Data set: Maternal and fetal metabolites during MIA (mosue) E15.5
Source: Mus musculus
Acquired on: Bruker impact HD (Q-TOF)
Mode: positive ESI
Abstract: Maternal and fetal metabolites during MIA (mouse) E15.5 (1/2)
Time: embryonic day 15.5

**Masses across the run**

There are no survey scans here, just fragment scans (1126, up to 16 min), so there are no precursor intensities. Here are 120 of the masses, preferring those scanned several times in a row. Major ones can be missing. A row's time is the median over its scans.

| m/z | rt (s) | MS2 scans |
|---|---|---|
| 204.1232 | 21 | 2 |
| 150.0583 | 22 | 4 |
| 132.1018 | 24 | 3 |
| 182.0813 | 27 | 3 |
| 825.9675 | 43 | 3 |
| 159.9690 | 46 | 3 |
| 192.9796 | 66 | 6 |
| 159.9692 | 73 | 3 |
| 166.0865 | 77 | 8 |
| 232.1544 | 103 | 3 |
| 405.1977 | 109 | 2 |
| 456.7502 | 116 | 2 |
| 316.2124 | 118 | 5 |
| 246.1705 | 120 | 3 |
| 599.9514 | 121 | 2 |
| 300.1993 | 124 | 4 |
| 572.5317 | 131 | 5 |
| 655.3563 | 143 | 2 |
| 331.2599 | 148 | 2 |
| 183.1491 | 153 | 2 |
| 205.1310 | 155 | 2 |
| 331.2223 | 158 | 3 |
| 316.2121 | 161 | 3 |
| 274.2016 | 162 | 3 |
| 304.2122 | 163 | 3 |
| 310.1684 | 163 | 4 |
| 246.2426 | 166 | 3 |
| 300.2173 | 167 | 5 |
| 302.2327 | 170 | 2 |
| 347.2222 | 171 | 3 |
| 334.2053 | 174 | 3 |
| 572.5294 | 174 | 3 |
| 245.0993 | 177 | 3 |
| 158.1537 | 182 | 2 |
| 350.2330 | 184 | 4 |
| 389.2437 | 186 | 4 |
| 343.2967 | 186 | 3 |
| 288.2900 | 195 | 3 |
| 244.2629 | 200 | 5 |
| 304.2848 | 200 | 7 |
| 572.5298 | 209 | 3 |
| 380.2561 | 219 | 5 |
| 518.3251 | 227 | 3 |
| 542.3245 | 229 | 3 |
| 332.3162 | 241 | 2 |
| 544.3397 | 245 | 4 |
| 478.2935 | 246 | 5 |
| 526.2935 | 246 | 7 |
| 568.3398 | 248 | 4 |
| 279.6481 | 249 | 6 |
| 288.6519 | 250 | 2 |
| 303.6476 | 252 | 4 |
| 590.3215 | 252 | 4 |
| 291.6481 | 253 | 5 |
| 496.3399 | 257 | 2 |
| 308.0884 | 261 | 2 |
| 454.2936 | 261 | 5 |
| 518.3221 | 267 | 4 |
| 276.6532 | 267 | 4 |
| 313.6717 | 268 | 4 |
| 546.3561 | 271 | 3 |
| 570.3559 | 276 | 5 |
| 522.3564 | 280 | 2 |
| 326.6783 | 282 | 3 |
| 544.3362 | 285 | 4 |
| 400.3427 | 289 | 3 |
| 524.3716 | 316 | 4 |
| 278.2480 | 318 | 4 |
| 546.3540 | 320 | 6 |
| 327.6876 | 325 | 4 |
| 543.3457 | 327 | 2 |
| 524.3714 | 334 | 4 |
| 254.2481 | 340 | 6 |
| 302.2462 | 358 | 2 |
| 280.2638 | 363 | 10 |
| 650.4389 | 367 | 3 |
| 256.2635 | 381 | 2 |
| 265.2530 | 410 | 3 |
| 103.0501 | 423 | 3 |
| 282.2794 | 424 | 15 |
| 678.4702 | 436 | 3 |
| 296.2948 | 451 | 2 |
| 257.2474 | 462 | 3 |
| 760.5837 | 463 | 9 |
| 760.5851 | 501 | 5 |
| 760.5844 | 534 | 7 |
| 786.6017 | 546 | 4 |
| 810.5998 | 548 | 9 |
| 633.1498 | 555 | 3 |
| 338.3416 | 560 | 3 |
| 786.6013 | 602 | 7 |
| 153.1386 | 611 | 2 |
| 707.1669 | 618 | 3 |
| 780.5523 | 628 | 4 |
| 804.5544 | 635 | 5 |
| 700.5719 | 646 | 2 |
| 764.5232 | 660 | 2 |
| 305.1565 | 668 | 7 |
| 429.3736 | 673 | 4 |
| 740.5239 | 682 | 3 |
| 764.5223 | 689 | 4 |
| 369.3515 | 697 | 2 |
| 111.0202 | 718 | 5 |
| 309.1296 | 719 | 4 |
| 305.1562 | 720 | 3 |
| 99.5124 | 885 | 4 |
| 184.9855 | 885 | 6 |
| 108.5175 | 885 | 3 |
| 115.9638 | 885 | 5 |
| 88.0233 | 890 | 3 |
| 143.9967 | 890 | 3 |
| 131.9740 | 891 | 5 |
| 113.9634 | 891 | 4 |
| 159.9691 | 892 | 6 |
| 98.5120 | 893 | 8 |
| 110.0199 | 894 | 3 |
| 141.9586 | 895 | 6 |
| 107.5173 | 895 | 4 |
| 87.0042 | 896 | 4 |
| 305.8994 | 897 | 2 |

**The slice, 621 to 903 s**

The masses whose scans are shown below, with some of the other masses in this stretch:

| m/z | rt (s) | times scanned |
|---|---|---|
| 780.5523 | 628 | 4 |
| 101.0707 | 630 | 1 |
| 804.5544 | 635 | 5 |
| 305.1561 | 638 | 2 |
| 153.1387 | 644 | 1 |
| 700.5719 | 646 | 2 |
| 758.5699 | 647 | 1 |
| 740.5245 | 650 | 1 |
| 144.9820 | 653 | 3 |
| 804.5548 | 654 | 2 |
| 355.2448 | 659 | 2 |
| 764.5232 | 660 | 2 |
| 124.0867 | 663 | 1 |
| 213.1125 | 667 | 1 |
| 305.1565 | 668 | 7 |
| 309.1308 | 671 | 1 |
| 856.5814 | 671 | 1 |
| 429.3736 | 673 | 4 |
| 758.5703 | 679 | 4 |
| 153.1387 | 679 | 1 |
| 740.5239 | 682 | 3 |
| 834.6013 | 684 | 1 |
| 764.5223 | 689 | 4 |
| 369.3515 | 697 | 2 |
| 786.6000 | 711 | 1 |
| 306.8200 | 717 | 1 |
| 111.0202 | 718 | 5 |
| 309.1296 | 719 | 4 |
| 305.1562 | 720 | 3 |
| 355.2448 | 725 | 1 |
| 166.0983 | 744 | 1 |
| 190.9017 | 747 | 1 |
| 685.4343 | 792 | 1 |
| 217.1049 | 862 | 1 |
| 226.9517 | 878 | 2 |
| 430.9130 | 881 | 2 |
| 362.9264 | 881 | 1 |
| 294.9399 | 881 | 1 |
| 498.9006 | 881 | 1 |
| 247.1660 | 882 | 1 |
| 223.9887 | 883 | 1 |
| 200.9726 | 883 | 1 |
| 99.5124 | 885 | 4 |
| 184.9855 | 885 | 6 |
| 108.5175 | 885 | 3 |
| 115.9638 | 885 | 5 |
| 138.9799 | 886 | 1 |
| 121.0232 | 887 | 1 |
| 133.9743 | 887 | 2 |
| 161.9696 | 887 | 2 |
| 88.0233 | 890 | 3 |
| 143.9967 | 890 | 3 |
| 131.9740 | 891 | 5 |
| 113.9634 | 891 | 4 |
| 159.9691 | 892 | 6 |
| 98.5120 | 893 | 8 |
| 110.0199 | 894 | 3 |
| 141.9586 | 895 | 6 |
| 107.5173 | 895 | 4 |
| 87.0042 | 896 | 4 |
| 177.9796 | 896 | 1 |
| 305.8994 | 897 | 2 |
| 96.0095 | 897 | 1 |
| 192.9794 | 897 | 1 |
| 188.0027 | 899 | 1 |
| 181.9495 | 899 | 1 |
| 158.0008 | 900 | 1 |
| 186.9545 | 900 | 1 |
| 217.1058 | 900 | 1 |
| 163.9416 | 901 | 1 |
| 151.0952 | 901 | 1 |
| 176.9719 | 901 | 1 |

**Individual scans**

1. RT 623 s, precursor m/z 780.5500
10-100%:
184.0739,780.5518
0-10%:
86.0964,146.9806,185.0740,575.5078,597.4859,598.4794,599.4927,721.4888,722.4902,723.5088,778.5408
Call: Best ion formula, uncertain: C42H80NNaO8P+. (p = 0.62).
Peak assignments:
m/z 780.5518 precursor
m/z 146.9806 C2H5NaO4P+

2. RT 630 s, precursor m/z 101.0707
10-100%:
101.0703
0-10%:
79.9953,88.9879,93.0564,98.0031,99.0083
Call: Best ion formula, uncertain: C4H9N2O+.

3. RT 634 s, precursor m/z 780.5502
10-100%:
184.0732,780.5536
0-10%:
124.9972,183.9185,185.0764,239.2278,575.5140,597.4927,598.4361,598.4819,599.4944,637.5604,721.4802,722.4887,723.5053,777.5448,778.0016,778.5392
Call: Ion C44H79NO8P+, likely [M+H]+ of C44H78NO8P; structure open. (p = 0.81). Likely class: Glycerophospholipids.
Peak assignments:
m/z 780.5536 precursor
m/z 721.4802 C41H70O8P+
m/z 184.0732 C5H15NO4P+

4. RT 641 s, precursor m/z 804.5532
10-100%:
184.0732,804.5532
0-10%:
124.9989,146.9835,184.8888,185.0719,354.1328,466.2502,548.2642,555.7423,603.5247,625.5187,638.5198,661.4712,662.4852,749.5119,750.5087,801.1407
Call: Probably PC 38:7, C46H78NO8P, as [M+H]+. A better scan would help confirm this. (p = 0.87).
Peak assignments:
m/z 804.5532 precursor
m/z 625.5187 C41H69O4+
m/z 184.0732 C5H15NO4P+
m/z 146.9835 C4H4O4P+

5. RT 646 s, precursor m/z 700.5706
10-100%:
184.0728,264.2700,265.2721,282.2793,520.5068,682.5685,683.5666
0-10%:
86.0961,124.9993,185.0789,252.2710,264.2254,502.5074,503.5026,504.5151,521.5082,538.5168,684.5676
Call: [M+H]+ of HexCer 18:1;O2/16:0, C40H77NO8 (rule-based lipid annotation). Double-bond positions are not determined.
Peak assignments:
m/z 520.5068 C34H66NO2+
m/z 282.2793 C18H36NO+

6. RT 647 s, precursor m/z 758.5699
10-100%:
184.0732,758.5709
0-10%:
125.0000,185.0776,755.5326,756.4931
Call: Level 3: PC 34:2 | C42H80NO8P | [M+H]+.
Peak assignments:
m/z 758.5709 precursor
m/z 184.0732 C5H15NO4P+

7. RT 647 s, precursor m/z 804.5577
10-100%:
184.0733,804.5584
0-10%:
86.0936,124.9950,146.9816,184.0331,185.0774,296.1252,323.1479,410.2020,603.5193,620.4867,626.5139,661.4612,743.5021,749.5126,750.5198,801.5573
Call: Ion C46H79NO8P+, likely [M+H]+ of C46H78NO8P; structure open. (p = 0.74).
Peak assignments:
m/z 804.5584 precursor
m/z 626.5139 C40H68NO4+
m/z 184.0733 C5H15NO4P+

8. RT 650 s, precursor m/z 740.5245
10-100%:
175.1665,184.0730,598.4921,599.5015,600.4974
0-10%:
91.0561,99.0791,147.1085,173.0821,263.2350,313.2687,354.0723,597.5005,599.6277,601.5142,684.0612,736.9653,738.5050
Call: Composition C41H75NO8P+; not identified further. (p = 0.98).
Peak assignments:
m/z 601.5142 C39H69O4+
m/z 600.4974 C38H66NO4+
m/z 599.5015 C39H67O4+
m/z 598.4921 C35H69NO4P+
m/z 597.5005 C36H70O4P+
m/z 263.2350 C18H31O+
m/z 184.0730 C5H15NO4P+
m/z 99.0791 C6H11O+

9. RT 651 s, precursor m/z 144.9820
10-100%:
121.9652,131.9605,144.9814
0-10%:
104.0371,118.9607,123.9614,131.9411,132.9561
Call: Reads as inorganic or metal-containing ion. (p = 0.80)

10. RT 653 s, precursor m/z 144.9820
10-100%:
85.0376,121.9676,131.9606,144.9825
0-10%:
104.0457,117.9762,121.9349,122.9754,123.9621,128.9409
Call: Reads as inorganic or metal-containing ion. (p = 0.80)

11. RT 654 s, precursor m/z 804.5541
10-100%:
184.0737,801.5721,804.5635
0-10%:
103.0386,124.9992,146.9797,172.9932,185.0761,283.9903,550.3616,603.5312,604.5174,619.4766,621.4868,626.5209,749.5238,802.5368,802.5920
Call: Ion C46H79NO8P+, likely [M+H]+ of C46H78NO8P; structure open. A better scan would help confirm this. (p = 0.86).
Peak assignments:
m/z 550.3616 C31H53NO5P+
m/z 124.9992 C2H6O4P+

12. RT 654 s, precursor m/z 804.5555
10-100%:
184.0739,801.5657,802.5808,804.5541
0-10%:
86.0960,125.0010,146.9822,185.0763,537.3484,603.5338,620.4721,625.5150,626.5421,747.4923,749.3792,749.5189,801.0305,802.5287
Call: Ion C46H79NO8P+, likely [M+H]+ of C46H78NO8P; structure open. (p = 0.92). Likely class: Glycerophospholipids.
Peak assignments:
m/z 804.5541 precursor
m/z 86.0960 C5H12N+

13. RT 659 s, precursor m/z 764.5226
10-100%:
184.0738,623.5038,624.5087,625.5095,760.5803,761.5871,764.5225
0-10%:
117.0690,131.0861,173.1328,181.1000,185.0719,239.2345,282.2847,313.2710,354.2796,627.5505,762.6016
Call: Composition C43H75NO8P+; not identified further. (p = 0.99).
Peak assignments:
m/z 764.5225 precursor
m/z 623.5038 C41H67O4+
m/z 354.2796 C24H36NO+
m/z 313.2710 C19H37O3+
m/z 239.2345 C16H31O+

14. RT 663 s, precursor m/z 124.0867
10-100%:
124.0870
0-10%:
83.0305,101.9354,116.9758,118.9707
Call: Ion C6H10N3+, likely [M+H]+ of C6H9N3; structure open.

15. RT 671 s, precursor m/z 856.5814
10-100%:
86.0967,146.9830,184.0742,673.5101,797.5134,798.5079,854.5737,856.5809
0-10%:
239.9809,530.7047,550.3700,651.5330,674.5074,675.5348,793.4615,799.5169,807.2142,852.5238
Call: Best ion formula, uncertain: C48H84NNaO8P+.

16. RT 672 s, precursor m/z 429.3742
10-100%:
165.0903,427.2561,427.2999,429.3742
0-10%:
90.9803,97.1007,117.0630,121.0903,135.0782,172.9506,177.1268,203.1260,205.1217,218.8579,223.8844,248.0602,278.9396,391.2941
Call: Composition C29H49O2+; not identified further. A better scan would help confirm this.

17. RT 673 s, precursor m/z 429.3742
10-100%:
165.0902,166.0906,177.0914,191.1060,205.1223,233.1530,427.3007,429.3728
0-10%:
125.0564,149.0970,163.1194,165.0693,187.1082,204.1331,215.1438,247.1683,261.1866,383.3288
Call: Composition C29H49O2+; not identified further. A better scan would help confirm this. (p = 0.94).
Peak assignments:
m/z 429.3728 precursor
m/z 383.3288 C27H43O+
m/z 247.1683 C16H23O2+
m/z 233.1530 C15H21O2+
m/z 205.1223 C13H17O2+
m/z 191.1060 C12H15O2+
m/z 177.0914 C11H13O2+
m/z 165.0902 C10H13O2+

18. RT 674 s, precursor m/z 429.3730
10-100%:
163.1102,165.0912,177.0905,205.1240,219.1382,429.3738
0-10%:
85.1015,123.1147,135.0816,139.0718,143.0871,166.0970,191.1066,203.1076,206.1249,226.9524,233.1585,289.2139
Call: Composition C29H49O2+; not identified further. A better scan would help confirm this. (p = 0.97).
Peak assignments:
m/z 429.3738 precursor
m/z 289.2139 C19H29O2+
m/z 219.1382 C14H19O2+
m/z 191.1066 C12H15O2+
m/z 177.0905 C11H13O2+
m/z 165.0912 C10H13O2+
m/z 163.1102 C11H15O+
m/z 85.1015 C6H13+

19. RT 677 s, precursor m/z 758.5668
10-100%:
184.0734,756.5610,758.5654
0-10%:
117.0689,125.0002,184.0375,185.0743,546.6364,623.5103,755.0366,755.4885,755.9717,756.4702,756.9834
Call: phosphatidylcholine; PC 34:2; C42H80NO8P; [M+H]+.
Peak assignments:
m/z 758.5654 precursor
m/z 184.0734 C5H15NO4P+

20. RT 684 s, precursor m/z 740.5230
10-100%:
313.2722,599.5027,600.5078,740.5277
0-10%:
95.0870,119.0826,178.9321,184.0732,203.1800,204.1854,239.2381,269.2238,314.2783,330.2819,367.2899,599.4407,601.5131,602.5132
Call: [M+H]+ of PE 36:4, C41H74NO8P (rule-based lipid annotation). Only the total of carbons and double bonds is known.
Peak assignments:
m/z 740.5277 precursor
m/z 599.5027 C39H67O4+
m/z 313.2722 C19H37O3+
m/z 203.1800 C15H23+

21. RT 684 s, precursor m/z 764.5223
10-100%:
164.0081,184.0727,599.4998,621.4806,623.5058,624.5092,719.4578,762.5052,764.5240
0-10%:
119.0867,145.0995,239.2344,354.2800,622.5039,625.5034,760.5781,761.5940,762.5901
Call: Composition C43H75NO8P+; not identified further.

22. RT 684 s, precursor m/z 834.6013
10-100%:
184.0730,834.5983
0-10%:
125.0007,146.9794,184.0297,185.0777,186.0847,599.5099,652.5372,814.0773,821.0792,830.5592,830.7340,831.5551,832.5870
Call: Lipid: PC 40:6 (C48H84NO8P, [M+H]+). Sum composition; the individual chains are not resolved.
Peak assignments:
m/z 834.5983 precursor
m/z 184.0730 C5H15NO4P+

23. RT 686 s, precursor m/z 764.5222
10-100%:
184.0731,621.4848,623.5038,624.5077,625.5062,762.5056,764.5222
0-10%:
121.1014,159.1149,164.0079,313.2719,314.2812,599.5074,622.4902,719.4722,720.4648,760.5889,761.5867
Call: Composition C43H75NO8P+; not identified further. (p = 0.99). Likely class: Glycerophospholipids.
Peak assignments:
m/z 764.5222 precursor
m/z 624.5077 C37H71NO4P+
m/z 623.5038 C41H67O4+
m/z 184.0731 C5H15NO4P+

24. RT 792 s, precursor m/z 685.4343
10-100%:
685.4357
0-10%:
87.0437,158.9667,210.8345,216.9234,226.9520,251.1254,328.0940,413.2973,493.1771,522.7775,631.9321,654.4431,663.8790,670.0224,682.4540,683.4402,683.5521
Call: Best ion formula, uncertain: C42H63NaO4P+. Another ion of the same compound would help confirm this.

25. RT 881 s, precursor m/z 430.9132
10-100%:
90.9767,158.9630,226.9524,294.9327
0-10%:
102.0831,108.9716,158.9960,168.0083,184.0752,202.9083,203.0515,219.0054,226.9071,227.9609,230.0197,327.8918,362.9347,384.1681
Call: Reads as salt cluster ion. (p = 0.80)

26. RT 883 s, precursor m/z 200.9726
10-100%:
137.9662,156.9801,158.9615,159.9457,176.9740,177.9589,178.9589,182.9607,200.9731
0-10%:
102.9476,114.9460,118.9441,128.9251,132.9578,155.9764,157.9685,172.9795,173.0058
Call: Reads as inorganic or metal-containing ion. A better scan would help confirm this. (p = 0.73)

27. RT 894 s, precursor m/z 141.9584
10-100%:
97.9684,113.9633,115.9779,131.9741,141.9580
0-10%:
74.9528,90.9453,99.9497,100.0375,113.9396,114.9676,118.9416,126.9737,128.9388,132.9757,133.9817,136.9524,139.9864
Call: Reads as inorganic or metal-containing ion. (p = 0.80)

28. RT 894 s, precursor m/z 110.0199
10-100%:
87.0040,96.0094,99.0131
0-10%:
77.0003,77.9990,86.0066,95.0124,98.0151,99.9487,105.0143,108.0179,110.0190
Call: Reads as inorganic or metal-containing ion. A better scan would help confirm this. (p = 0.77)

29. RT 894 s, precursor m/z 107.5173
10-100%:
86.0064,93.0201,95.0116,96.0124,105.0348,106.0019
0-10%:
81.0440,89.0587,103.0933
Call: No confident formula. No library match.

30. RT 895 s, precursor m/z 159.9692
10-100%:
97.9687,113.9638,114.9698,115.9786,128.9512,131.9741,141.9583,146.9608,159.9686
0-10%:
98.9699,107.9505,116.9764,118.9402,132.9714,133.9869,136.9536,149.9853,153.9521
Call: Reads as inorganic or metal-containing ion. (p = 0.80)

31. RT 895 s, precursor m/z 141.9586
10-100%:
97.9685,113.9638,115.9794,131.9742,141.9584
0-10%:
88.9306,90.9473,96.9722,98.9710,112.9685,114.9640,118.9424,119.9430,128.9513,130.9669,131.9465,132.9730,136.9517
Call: Reads as inorganic or metal-containing ion. (p = 0.80)

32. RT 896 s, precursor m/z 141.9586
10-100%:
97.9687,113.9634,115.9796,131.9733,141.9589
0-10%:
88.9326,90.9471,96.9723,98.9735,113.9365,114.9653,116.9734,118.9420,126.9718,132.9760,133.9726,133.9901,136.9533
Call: Reads as inorganic or metal-containing ion. (p = 0.80)

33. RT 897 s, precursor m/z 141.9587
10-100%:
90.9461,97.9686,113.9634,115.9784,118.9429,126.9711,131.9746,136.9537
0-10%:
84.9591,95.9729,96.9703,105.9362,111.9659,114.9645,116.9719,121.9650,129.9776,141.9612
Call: Reads as inorganic or metal-containing ion. (p = 0.80)

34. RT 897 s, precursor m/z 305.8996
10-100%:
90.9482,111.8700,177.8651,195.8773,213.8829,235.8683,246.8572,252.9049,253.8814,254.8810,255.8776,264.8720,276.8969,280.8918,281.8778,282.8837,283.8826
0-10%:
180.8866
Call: Reads as inorganic or metal-containing ion. (p = 0.80)

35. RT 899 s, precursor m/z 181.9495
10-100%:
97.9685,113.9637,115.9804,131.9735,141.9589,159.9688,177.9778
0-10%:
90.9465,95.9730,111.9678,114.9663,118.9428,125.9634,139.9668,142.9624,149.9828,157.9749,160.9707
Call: Reads as inorganic or metal-containing ion. (p = 0.80)

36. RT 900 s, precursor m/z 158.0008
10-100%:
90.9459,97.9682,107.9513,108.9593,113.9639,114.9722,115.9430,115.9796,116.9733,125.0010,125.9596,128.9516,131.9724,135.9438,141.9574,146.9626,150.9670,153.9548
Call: Reads as inorganic or metal-containing ion. (p = 0.80)

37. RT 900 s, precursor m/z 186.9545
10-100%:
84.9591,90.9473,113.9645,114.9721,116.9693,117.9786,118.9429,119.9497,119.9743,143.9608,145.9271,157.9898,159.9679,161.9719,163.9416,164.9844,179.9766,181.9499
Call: Reads as inorganic or metal-containing ion. (p = 0.80)

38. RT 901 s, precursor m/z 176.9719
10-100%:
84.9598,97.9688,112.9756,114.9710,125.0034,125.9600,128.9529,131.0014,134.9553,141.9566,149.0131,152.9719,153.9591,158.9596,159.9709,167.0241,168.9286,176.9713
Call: No confident formula. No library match.

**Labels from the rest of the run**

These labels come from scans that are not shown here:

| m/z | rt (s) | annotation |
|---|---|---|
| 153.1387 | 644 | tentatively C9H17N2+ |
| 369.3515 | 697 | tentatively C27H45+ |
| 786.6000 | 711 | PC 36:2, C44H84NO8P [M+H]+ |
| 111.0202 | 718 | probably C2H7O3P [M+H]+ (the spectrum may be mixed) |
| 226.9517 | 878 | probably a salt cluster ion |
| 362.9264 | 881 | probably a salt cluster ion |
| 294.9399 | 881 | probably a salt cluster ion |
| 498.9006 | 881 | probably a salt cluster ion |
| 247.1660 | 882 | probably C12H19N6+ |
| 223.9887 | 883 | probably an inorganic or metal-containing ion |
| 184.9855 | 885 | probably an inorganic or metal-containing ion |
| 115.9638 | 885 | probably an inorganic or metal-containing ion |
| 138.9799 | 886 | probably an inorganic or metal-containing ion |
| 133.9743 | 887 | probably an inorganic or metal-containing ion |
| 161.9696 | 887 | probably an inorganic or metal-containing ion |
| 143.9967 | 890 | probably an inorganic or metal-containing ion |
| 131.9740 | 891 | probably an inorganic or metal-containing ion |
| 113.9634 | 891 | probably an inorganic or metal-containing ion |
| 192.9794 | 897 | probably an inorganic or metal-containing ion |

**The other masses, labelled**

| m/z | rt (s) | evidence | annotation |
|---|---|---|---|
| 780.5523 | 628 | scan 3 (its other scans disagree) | probably C44H78NO8P [M+H]+ |
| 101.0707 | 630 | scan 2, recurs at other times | tentatively C4H9N2O+ (perhaps background, or a peak's tail) |
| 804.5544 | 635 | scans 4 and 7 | likely PC 38:7, C46H78NO8P [M+H]+ |
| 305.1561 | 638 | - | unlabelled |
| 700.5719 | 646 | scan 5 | HexCer 18:1;O2/16:0, C40H77NO8 [M+H]+ |
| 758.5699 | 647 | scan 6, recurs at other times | PC 34:2, C42H80NO8P [M+H]+ (perhaps background, or a peak's tail) |
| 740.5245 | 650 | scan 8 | C41H75NO8P+ |
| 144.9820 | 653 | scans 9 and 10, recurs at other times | probably an inorganic or metal-containing ion (perhaps background, or a peak's tail) |
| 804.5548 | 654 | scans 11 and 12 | probably C46H78NO8P [M+H]+ |
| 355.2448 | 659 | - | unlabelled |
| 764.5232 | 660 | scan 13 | C43H75NO8P+ |
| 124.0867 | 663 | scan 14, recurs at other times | probably C6H9N3 [M+H]+ (perhaps background, or a peak's tail) |
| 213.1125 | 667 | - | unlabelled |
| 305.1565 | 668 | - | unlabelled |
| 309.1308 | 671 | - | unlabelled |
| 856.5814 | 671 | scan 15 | tentatively C48H84NNaO8P+ |
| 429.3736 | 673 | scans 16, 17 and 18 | probably C29H49O2+ |
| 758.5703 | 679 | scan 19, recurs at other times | PC 34:2, C42H80NO8P [M+H]+ (perhaps background, or a peak's tail) |
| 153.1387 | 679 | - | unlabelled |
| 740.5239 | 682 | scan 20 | PE 36:4, C41H74NO8P [M+H]+ |
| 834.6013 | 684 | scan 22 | PC 40:6, C48H84NO8P [M+H]+ |
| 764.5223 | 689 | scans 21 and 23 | probably C43H75NO8P+ |
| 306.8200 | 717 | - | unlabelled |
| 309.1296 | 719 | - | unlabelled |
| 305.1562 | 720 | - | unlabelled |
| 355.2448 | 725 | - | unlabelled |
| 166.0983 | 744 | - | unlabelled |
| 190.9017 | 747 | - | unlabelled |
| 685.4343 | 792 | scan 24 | tentatively C42H63NaO4P+ |
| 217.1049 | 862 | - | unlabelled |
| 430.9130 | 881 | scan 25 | probably a salt cluster ion |
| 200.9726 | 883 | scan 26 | probably an inorganic or metal-containing ion |
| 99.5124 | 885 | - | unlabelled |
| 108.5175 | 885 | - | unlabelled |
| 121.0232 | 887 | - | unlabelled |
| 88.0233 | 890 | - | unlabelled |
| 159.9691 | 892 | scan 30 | probably an inorganic or metal-containing ion |
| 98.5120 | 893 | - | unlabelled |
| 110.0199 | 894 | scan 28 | probably an inorganic or metal-containing ion |
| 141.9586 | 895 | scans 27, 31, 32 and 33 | probably an inorganic or metal-containing ion |
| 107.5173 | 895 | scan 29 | unlabelled |
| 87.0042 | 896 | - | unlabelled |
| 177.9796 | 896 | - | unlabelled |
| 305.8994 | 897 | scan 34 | probably an inorganic or metal-containing ion |
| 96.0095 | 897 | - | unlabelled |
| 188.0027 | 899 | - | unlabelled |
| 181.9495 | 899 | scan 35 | probably an inorganic or metal-containing ion |
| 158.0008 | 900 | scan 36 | probably an inorganic or metal-containing ion |
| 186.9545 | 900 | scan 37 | probably an inorganic or metal-containing ion |
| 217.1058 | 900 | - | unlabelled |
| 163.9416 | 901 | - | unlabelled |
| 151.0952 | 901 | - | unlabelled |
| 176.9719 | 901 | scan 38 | unlabelled |